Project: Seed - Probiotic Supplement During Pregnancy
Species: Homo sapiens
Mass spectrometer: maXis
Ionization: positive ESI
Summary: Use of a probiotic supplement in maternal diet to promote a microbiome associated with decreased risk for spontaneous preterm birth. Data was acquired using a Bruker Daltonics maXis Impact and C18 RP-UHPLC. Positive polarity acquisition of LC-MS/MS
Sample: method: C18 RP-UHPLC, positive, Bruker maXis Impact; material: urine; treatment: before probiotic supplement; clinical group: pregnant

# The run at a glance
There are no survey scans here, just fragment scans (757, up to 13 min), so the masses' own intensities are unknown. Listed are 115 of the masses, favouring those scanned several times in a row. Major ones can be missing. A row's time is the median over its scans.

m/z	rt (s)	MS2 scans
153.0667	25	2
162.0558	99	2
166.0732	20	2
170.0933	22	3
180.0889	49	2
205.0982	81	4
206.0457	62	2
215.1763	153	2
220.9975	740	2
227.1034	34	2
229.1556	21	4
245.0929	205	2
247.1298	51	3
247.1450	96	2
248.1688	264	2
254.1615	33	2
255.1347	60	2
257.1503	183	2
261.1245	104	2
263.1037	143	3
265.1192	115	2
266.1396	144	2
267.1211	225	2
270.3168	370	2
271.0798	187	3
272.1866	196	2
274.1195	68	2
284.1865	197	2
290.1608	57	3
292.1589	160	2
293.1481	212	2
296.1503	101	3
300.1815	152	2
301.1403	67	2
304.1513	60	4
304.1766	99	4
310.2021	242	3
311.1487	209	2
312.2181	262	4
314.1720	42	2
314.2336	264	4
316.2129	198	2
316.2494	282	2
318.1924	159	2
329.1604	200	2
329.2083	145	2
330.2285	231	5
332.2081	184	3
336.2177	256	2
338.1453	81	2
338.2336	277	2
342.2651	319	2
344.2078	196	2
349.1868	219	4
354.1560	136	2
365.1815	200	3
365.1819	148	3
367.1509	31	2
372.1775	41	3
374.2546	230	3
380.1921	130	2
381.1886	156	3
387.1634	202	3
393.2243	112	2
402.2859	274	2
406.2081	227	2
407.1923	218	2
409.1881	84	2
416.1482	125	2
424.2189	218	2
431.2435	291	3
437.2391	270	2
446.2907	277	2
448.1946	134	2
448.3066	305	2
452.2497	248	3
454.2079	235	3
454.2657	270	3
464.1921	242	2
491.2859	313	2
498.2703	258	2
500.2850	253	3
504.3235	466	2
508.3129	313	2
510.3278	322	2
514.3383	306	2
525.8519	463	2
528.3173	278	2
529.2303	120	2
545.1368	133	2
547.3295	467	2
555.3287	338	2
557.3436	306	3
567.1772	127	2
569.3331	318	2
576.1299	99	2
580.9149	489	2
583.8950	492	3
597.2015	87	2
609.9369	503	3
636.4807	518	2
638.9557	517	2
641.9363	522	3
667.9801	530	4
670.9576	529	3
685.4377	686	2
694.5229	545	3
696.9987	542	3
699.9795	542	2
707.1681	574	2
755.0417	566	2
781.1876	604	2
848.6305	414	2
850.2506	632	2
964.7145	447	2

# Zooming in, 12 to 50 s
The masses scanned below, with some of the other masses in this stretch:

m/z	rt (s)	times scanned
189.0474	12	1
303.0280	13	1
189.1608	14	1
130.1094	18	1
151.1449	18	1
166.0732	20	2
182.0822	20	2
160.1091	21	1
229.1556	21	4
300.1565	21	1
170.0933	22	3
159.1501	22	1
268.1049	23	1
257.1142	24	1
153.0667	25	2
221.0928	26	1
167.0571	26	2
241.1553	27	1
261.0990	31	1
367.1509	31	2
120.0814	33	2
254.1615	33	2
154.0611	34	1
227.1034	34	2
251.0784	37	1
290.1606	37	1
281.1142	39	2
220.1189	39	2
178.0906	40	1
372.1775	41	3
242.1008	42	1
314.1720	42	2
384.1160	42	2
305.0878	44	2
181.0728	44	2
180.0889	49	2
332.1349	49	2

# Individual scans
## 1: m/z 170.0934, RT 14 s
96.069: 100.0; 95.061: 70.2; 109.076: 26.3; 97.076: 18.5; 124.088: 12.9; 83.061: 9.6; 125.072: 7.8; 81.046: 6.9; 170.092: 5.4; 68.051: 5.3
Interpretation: C7H11N3O2, seen as [M+H]+. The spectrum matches 3-methylhistidine, Cn1cncc1CC(N)C(=O)O (MSI level 2). The isomer 1-Methyl-L-histidine (Cn1cnc(CC(N)C(=O)O)c1) fits about as well. Belongs to Organic acids and derivatives > Carboxylic acids and derivatives.
Peaks:
- 68.051 C4H6N+ loss of C3H6N2O2
- 81.046 C4H5N2+ loss of C3H7NO2
- 83.061 C4H7N2+ loss of C3H5NO2
- 95.061 C5H7N2+ loss of C2H5NO2
- 97.076 C5H9N2+ loss of C2H3NO2
- 109.076 C6H9N2+ loss of CH3NO2
- 125.072 C6H9N2O+ loss of CH3NO
- 170.092 C7H12N3O2+ (precursor)

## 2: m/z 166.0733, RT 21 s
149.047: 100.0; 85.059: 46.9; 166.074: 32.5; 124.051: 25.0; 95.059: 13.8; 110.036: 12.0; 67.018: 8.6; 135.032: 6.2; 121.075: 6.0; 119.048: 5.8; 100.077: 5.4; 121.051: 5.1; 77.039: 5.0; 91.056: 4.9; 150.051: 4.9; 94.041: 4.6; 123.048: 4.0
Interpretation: Ion C6H8N5O+, likely [M+H]+ of C6H7N5O; structure open. Likely class: Imidazopyrimidines.
Candidates for C6H7N5O [M+H]+, with the chance of each:
- 7-MeG, Cn1cnc2nc(N)nc(O)c21 (0.33)
- 1-Methylguanine, Cn1c(N)nc2nc[nH]c2c1=O (0.05)
- something else (0.62)
Peaks:
- 94.041 C4H4N3+ loss of C2H4N2O
- 110.036 C4H4N3O+ loss of C2H4N2
- 121.051 C5H5N4+ loss of CH3NO
- 124.051 C5H6N3O+ loss of CH2N2
- 149.047 C6H5N4O+ loss of NH3
- 166.074 C6H8N5O+ (precursor)

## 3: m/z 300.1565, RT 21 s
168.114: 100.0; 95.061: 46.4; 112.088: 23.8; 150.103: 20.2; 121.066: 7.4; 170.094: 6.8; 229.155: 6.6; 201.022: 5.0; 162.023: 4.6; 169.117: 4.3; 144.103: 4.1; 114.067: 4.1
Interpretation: Ion C13H22N3O5+, likely [M+H]+ of C13H21N3O5; structure open.
Candidates for C13H21N3O5 [M+H]+, with the chance of each:
- CCC(=O)NCCc1cn(C2OC(CO)C(O)C2O)cn1 (0.35)
- something else (0.65)
Peaks:
- 95.061 C5H7N2+
- 112.088 C5H10N3+ loss of C8H12O5
- 114.067 C4H8N3O+ loss of C9H14O4
- 121.066 C8H9O+ loss of C5H13N3O4
- 144.103 C7H14NO2+ loss of C6H8N2O3
- 150.103 C8H12N3+ loss of C5H10O5
- 168.114 C8H14N3O+ loss of C5H8O4
- 170.094 C7H12N3O2+ loss of C6H10O3
- 229.155 C11H21N2O3+ loss of C2HNO2

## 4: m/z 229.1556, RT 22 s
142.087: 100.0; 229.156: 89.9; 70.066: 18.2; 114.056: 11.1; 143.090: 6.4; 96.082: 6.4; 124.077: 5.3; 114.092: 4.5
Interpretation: Tentatively Tmap, CC(C(=O)N1CCCC1C(=O)[O-])[N+](C)(C)C (C11H21N2O3, [M]+).
Candidates, with the chance of each:
- Tmap, CC(C(=O)N1CCCC1C(=O)[O-])[N+](C)(C)C as [M]+ (0.69)
- C[N+](C)(C)CCC(=O)N1CCCC1C(=O)O as [M]+ (in silico) (0.03)
- something else (0.28)
Peaks:
- 70.066 C4H8N+ loss of C7H13NO3
- 96.082 C6H10N+ loss of C5H11NO3
- 114.056 C5H8NO2+ loss of C6H13NO
- 114.092 C6H12NO+ loss of C5H9NO2
- 124.077 C7H10NO+ loss of C4H11NO2
- 142.087 C7H12NO2+ loss of C4H9NO
- 229.156 C11H21N2O3+ (precursor)

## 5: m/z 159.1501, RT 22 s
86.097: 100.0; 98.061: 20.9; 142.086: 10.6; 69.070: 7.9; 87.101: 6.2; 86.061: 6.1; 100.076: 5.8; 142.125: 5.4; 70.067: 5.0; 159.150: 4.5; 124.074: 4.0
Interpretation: Candidate ion formulas, none certain: C8H19N2O+ 0.83. If right, neutral C8H18N2O, [M+H]+. Assuming C8H19N2O+: peaks explained: 100.076 C5H10NO+, 86.097 C5H12N+, 86.061 C4H8NO+, 69.070 C5H9+.

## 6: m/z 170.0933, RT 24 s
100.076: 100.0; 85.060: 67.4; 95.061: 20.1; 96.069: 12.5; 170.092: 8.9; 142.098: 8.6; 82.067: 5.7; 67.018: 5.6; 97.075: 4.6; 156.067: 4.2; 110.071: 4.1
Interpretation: Ion C7H12N3O2+, likely [M+H]+ of C7H11N3O2; structure open.
Peaks:
- 67.018 C4H3O+ loss of C3H9N3O
- 95.061 C5H7N2+ loss of C2H5NO2
- 100.076 C5H10NO+ loss of C2H2N2O
- 110.071 C5H8N3+ loss of C2H4O2
- 142.098 C6H12N3O+ loss of CO
- 170.092 C7H12N3O2+ (precursor)

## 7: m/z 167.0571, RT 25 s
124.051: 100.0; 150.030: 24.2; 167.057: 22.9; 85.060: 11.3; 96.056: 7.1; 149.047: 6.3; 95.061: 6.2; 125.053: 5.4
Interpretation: Ion C6H7N4O2+, likely [M+H]+ of C6H6N4O2; structure open.
Candidates for C6H6N4O2 [M+H]+, with the chance of each:
- 7-methylxanthine, Cn1cnc2nc(O)nc(O)c21 (0.12)
- Cn1c(O)nc(O)c2ncnc1-2 (in silico) (0.05)
- something else (0.83)
Peaks:
- 95.061 C5H7N2+ loss of CN2O2
- 96.056 C4H6N3+ loss of C2HNO2
- 124.051 C5H6N3O+ loss of HNCO
- 149.047 C6H5N4O+ loss of H2O
- 150.030 C6H4N3O2+ loss of NH3
- 167.057 C6H7N4O2+ (precursor)

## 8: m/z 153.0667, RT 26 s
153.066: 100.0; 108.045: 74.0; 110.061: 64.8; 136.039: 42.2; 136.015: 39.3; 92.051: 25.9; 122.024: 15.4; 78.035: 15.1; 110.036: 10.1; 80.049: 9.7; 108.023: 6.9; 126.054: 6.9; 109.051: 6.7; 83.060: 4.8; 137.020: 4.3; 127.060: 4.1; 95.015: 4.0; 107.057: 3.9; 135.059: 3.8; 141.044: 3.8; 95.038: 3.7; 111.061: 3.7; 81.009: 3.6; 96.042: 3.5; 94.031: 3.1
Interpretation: Comes out with scan 1, and the two masses fit one molecule, C7H11N3O2, as [M+H]+ there and [M+H-NH3]+ here. Without that clue: Likely N1-Methyl-2-pyridone-5-carboxamide, Cn1cc(C(N)=O)ccc1=O (C7H8N2O2, [M+H]+). Likely class: Pyridines and derivatives.
Candidates for C7H8N2O2 [M+H]+, with the chance of each:
- N1-Methyl-2-pyridone-5-carboxamide, Cn1cc(C(N)=O)ccc1=O (0.87)
- something else (0.13)
Peaks:
- 78.035 C5H4N+ loss of C2H5NO2
- 81.009 C3HN2O+ loss of C4H8O
- 92.051 C6H6N+ loss of CH3NO2
- 108.045 C6H6NO+ loss of CH3NO
- 110.036 C6H6O2+•
- 110.061 C6H8NO+ loss of HNCO
- 122.024 C6H4NO2+ loss of CH5N
- 136.039 C7H6NO2+ loss of NH3
- 153.066 C7H9N2O2+ (precursor)

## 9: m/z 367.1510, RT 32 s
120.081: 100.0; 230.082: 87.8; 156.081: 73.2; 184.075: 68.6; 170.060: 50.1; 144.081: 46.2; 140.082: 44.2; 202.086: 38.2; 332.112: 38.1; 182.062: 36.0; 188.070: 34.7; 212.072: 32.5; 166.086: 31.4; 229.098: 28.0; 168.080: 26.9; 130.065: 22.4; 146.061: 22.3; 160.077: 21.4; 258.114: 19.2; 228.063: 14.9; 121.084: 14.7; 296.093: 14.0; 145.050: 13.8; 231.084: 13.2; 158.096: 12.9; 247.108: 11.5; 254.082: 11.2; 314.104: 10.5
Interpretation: Fragments with one fitting formula: 156.081 C11H10N+, 144.081 C10H10N+, 140.082 C6H10N3O+, 130.065 C9H8N+, 120.081 C8H10N+. Possible markers: 130.065 (indole methylene), 120.081 (phenylalanine immonium). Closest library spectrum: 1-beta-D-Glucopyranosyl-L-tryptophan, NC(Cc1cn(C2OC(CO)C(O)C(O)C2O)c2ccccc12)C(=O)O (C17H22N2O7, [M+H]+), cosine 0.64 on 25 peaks; too weak to name it.

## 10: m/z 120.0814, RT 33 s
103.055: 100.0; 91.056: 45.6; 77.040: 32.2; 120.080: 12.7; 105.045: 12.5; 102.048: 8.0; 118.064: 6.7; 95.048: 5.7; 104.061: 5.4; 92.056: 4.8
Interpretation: The ion is C8H10N+.
Peaks:
- 91.056 C7H7+ loss of CH3N
- 103.055 C8H7+ loss of NH3
- 120.080 C8H10N+ (precursor)

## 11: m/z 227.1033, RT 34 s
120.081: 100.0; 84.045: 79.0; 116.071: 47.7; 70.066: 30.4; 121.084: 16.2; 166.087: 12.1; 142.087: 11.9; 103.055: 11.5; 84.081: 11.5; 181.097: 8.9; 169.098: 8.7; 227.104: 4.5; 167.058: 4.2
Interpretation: The ion is C10H15N2O4+. Likely class: Carboxylic acids and derivatives.
Peaks:
- 70.066 C4H8N+ loss of C6H7NO4
- 84.045 C4H6NO+ loss of C6H9NO3
- 84.081 C5H10N+ loss of C5H5NO4
- 103.055 C8H7+ loss of C2H8N2O4
- 116.071 C5H10NO2+ loss of C5H5NO2
- 120.081 C8H10N+ loss of C2H5NO4
- 142.087 C7H12NO2+ loss of C3H3NO2
- 166.087 C9H12NO2+ loss of CH3NO2
- 169.098 C8H13N2O2+ loss of C2H2O2
- 181.097 C9H13N2O2+ loss of CH2O2
- 227.104 C10H15N2O4+ (precursor)

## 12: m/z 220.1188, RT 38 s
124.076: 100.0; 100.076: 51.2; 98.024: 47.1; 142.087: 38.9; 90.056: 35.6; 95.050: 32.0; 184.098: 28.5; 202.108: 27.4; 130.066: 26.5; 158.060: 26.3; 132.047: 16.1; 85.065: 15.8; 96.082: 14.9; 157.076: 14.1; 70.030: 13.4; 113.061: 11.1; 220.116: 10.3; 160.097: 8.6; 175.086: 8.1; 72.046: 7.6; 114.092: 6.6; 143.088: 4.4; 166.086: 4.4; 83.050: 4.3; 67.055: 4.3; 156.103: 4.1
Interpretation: [M+H]+ of C9H17NO5: pantothenic acid, CC(C)(CO)C(O)C(=O)NCCC(=O)O. Likely class: Organooxygen compounds.
Candidates for C9H17NO5 [M+H]+, with the chance of each:
- pantothenic acid, CC(C)(CO)C(O)C(=O)NCCC(=O)O (0.91)
- something else (0.09)
Peaks:
- 67.055 C5H7+ loss of C4H11NO5
- 70.030 C3H4NO+ loss of C6H14O4
- 83.050 C5H7O+ loss of C4H11NO4
- 85.065 C5H9O+ loss of C4H9NO4
- 90.056 C3H8NO2+ loss of C6H10O3
- 95.050 C6H7O+
- 98.024 C4H4NO2+
- 100.076 C5H10NO+ loss of C4H8O4
- 113.061 C6H9O2+ loss of C3H9NO3
- 114.092 C6H12NO+ loss of C3H6O4
- 124.076 C7H10NO+
- 130.066 C9H8N+
- 142.087 C7H12NO2+ loss of C2H6O3
- 156.103 C8H14NO2+ loss of CH2O2 + H2O
- 160.097 C7H14NO3+ loss of C2H4O2
- 166.086 C9H12NO2+ loss of 3 H2O
- 184.098 C9H14NO3+ loss of 2 H2O
- 202.108 C9H16NO4+ loss of H2O

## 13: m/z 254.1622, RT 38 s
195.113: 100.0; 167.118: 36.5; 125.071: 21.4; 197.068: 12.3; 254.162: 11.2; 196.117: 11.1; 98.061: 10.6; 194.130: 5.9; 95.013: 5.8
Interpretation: Tentatively Verpacamide A, NC(N)=NCCCC1NC(=O)C2CCCN2C1=O or a related isomer (C11H19N5O2, [M+H]+). Likely class: Carboxylic acids and derivatives.
Peaks:
- 95.013 C5H3O2+ loss of C6H17N5
- 98.061 C5H8NO+ loss of C6H12N4O
- 125.071 C6H9N2O+ loss of C5H11N3O
- 167.118 C9H15N2O+ loss of C2H5N3O
- 194.130 C10H16N3O+ loss of CH4N2O
- 195.113 C10H15N2O2+ loss of CH5N3
- 254.162 C11H20N5O2+ (precursor)

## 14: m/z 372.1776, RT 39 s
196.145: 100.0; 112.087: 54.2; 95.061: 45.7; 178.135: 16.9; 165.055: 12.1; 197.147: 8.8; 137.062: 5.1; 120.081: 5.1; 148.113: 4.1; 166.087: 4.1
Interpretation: Precursor loses C6H8O6 to 196.145. Fragments with one fitting formula: 120.081 C8H10N+, 112.087 C5H10N3+, 95.061 C5H7N2+. Candidate ion formulas, none certain: C16H26N3O7+ 0.23.

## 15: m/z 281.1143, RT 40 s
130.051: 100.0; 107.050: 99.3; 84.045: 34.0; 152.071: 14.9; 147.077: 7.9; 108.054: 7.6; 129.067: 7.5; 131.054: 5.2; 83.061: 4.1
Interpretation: Level 3: related to the [M+H]+ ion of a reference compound, NC(=O)CCC(NC(=O)CCc1ccccc1)C(=O)O, with +O -CH2 (+1.9793 Da). (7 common, 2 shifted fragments) So [M+H]+ of C13H16N2O5.
Peaks:
- 83.061 C4H7N2+ loss of C9H10O5
- 84.045 C4H6NO+ loss of C9H11NO4
- 107.050 C7H7O+ loss of C6H10N2O4
- 129.067 C5H9N2O2+ loss of C8H8O3
- 130.051 C5H8NO3+ loss of C8H9NO2
- 147.077 C5H11N2O3+ loss of C8H6O2
- 152.071 C8H10NO2+ loss of C5H7NO3

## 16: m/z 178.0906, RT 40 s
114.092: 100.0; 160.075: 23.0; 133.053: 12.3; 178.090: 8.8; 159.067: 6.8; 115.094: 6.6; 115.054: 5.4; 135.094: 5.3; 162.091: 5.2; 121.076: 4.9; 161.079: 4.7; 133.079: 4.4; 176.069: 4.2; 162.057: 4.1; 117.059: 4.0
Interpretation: Ion C7H16NO2S+, likely [M+H]+ of C7H15NO2S; structure open.
Peaks:
- 114.092 C6H12NO+ loss of CH4OS
- 178.090 C7H16NO2S+ (precursor)

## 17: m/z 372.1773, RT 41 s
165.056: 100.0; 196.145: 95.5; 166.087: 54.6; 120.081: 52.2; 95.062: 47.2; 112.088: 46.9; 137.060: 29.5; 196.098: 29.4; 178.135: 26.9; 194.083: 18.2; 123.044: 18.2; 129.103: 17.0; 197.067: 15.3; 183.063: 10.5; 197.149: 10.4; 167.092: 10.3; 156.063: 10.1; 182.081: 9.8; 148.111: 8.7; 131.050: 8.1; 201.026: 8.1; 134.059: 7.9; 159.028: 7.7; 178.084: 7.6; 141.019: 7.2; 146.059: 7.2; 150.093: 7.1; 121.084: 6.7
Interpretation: Precursor loses C6H8O6 to 196.145. Fragments with one fitting formula: 150.093 C9H12NO+, 129.103 C6H13N2O+, 120.081 C8H10N+, 95.062 C5H7N2+. Possible markers: 120.081 (phenylalanine immonium). Candidate ion formulas, none certain: C16H26N3O7+ 0.29.

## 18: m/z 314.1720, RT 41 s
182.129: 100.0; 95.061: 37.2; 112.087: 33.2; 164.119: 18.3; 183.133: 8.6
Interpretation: Ion C14H24N3O5+, likely [M+H]+ of C14H23N3O5; structure open.
Peaks:
- 95.061 C5H7N2+
- 112.087 C5H10N3+
- 164.119 C9H14N3+ loss of C5H10O5
- 182.129 C9H16N3O+ loss of C5H8O4

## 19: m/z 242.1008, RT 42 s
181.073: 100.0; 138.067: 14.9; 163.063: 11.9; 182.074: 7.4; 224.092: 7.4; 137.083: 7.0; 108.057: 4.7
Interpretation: Appears at about the same time as scan 12, and the two masses fit one molecule, C9H17NO5, as [M+H]+ there and [M+Na]+ here. Likely pantothenic acid, CC(C)(CO)C(O)C(=O)NCCC(=O)O (C9H17NO5, [M+Na]+). Likely class: Organooxygen compounds. Another ion of the same compound would help confirm this.

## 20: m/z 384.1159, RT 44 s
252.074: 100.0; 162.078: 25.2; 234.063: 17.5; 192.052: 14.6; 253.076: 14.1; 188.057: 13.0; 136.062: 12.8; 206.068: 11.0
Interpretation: S-N6-succinyladenosine, C14H17N5O8, [M+H]+, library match (level 2). SMILES O=C(O)CC(Nc1ncnc2c1ncn2C1OC(CO)C(O)C1O)C(=O)O. (Nucleosides, nucleotides, and analogues / Purine nucleosides).
Peaks:
- 136.062 C5H6N5+ protonated adenine
- 162.078 C7H8N5+
- 252.074 C9H10N5O4+ loss of C5H8O4

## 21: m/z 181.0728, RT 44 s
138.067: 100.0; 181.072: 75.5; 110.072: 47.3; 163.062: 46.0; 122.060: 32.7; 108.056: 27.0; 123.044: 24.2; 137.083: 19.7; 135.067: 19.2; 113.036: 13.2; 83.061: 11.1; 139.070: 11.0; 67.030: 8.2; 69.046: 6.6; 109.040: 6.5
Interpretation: Theobromine, C7H8N4O2, [M+H]+, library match (level 2). SMILES Cn1cnc2c1c(=O)[nH]c(=O)n2C. Compound class: Imidazopyrimidines.
Peaks:
- 67.030 C3H3N2+ loss of C4H6N2O2
- 69.046 C3H5N2+ loss of C4H4N2O2
- 83.061 C4H7N2+ loss of C3H2N2O2
- 108.056 C5H6N3+ loss of C2H3NO2
- 109.040 C5H5N2O+ loss of C2H4N2O
- 110.072 C5H8N3+ loss of C2HNO2
- 113.036 C4H5N2O2+ loss of C3H4N2
- 122.060 C5H6N4+•
- 123.044 C5H5N3O+•
- 135.067 C6H7N4+ loss of CH2O2
- 137.083 C6H9N4+ loss of CO2
- 138.067 C6H8N3O+ loss of HNCO
- 163.062 C7H7N4O+ loss of H2O
- 181.072 C7H9N4O2+ (precursor)

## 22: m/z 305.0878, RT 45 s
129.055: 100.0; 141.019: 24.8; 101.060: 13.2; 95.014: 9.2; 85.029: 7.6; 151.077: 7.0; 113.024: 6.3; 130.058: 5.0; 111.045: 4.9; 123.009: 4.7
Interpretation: Ion C12H17O9+, likely [M+H]+ of C12H16O9; structure open. Likely class: Organooxygen compounds.
Candidates for C12H16O9 [M+H]+, with the chance of each:
- CC1=C(OC2OC(C(=O)O)C(O)C(O)C2O)C(=O)C(C)O1 (in silico) (0.16)
- something else (0.84)
Peaks:
- 85.029 C4H5O2+
- 95.014 C5H3O2+
- 101.060 C5H9O2+
- 111.045 C6H7O2+ loss of C6H10O7
- 113.024 C5H5O3+ loss of C7H12O6
- 129.055 C6H9O3+ loss of C6H8O6
- 141.019 C6H5O4+ loss of C6H12O5
- 151.077 C9H11O2+ loss of C3H6O7

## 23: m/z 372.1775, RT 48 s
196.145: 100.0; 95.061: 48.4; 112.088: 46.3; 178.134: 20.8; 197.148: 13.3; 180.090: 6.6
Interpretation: Precursor loses C6H8O6 to 196.145. Fragments with one fitting formula: 95.061 C5H7N2+. Candidate ion formulas, none certain: C16H26N3O7+ 0.27.

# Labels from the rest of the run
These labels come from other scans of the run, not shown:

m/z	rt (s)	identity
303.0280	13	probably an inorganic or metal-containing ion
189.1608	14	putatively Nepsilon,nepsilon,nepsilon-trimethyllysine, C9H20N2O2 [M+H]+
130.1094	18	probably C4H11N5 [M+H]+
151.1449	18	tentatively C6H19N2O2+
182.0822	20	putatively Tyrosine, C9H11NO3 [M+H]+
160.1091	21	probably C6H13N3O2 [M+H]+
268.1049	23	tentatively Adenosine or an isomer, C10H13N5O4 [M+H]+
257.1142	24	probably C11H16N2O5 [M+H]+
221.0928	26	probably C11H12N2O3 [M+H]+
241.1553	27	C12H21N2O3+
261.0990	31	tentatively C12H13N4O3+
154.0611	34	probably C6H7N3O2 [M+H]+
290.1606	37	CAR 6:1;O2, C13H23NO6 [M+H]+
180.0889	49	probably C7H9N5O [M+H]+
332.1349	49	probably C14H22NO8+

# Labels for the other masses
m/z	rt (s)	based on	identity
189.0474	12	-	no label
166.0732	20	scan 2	probably C6H7N5O [M+H]+
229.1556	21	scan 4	tentatively Tmap, C11H21N2O3 [M]+
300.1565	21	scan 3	probably C13H21N3O5 [M+H]+
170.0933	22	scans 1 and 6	putatively 3-methylhistidine or an isomer, C7H11N3O2 [M+H]+
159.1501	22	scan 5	no label
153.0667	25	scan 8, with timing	likely N1-Methyl-2-pyridone-5-carboxamide, C7H8N2O2 [M+H]+, though it may just be [M+H-NH3]+ of the molecule that gives 170.0933 (putatively 3-methylhistidine or an isomer)
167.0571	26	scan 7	probably C6H6N4O2 [M+H]+
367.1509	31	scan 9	no label
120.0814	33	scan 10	C8H10N+
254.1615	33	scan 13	tentatively Verpacamide A or an isomer, C11H19N5O2 [M+H]+
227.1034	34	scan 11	C10H15N2O4+
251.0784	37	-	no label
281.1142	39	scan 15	probably C13H16N2O5 [M+H]+
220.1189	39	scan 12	pantothenic acid, C9H17NO5 [M+H]+
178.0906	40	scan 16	probably C7H15NO2S [M+H]+
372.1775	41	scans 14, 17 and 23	no label
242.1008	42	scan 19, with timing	probably [M+Na]+ of the molecule that gives 220.1189 (pantothenic acid)
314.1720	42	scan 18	probably C14H23N3O5 [M+H]+
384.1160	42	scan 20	putatively S-N6-succinyladenosine, C14H17N5O8 [M+H]+
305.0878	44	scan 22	probably C12H16O9 [M+H]+
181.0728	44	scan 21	putatively Theobromine, C7H8N4O2 [M+H]+

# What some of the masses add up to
- At 39 s, 2 masses probably come from one molecule, pantothenic acid (C9H17NO5): 220.1189 [M+H]+ and 242.1008 [M+Na]+.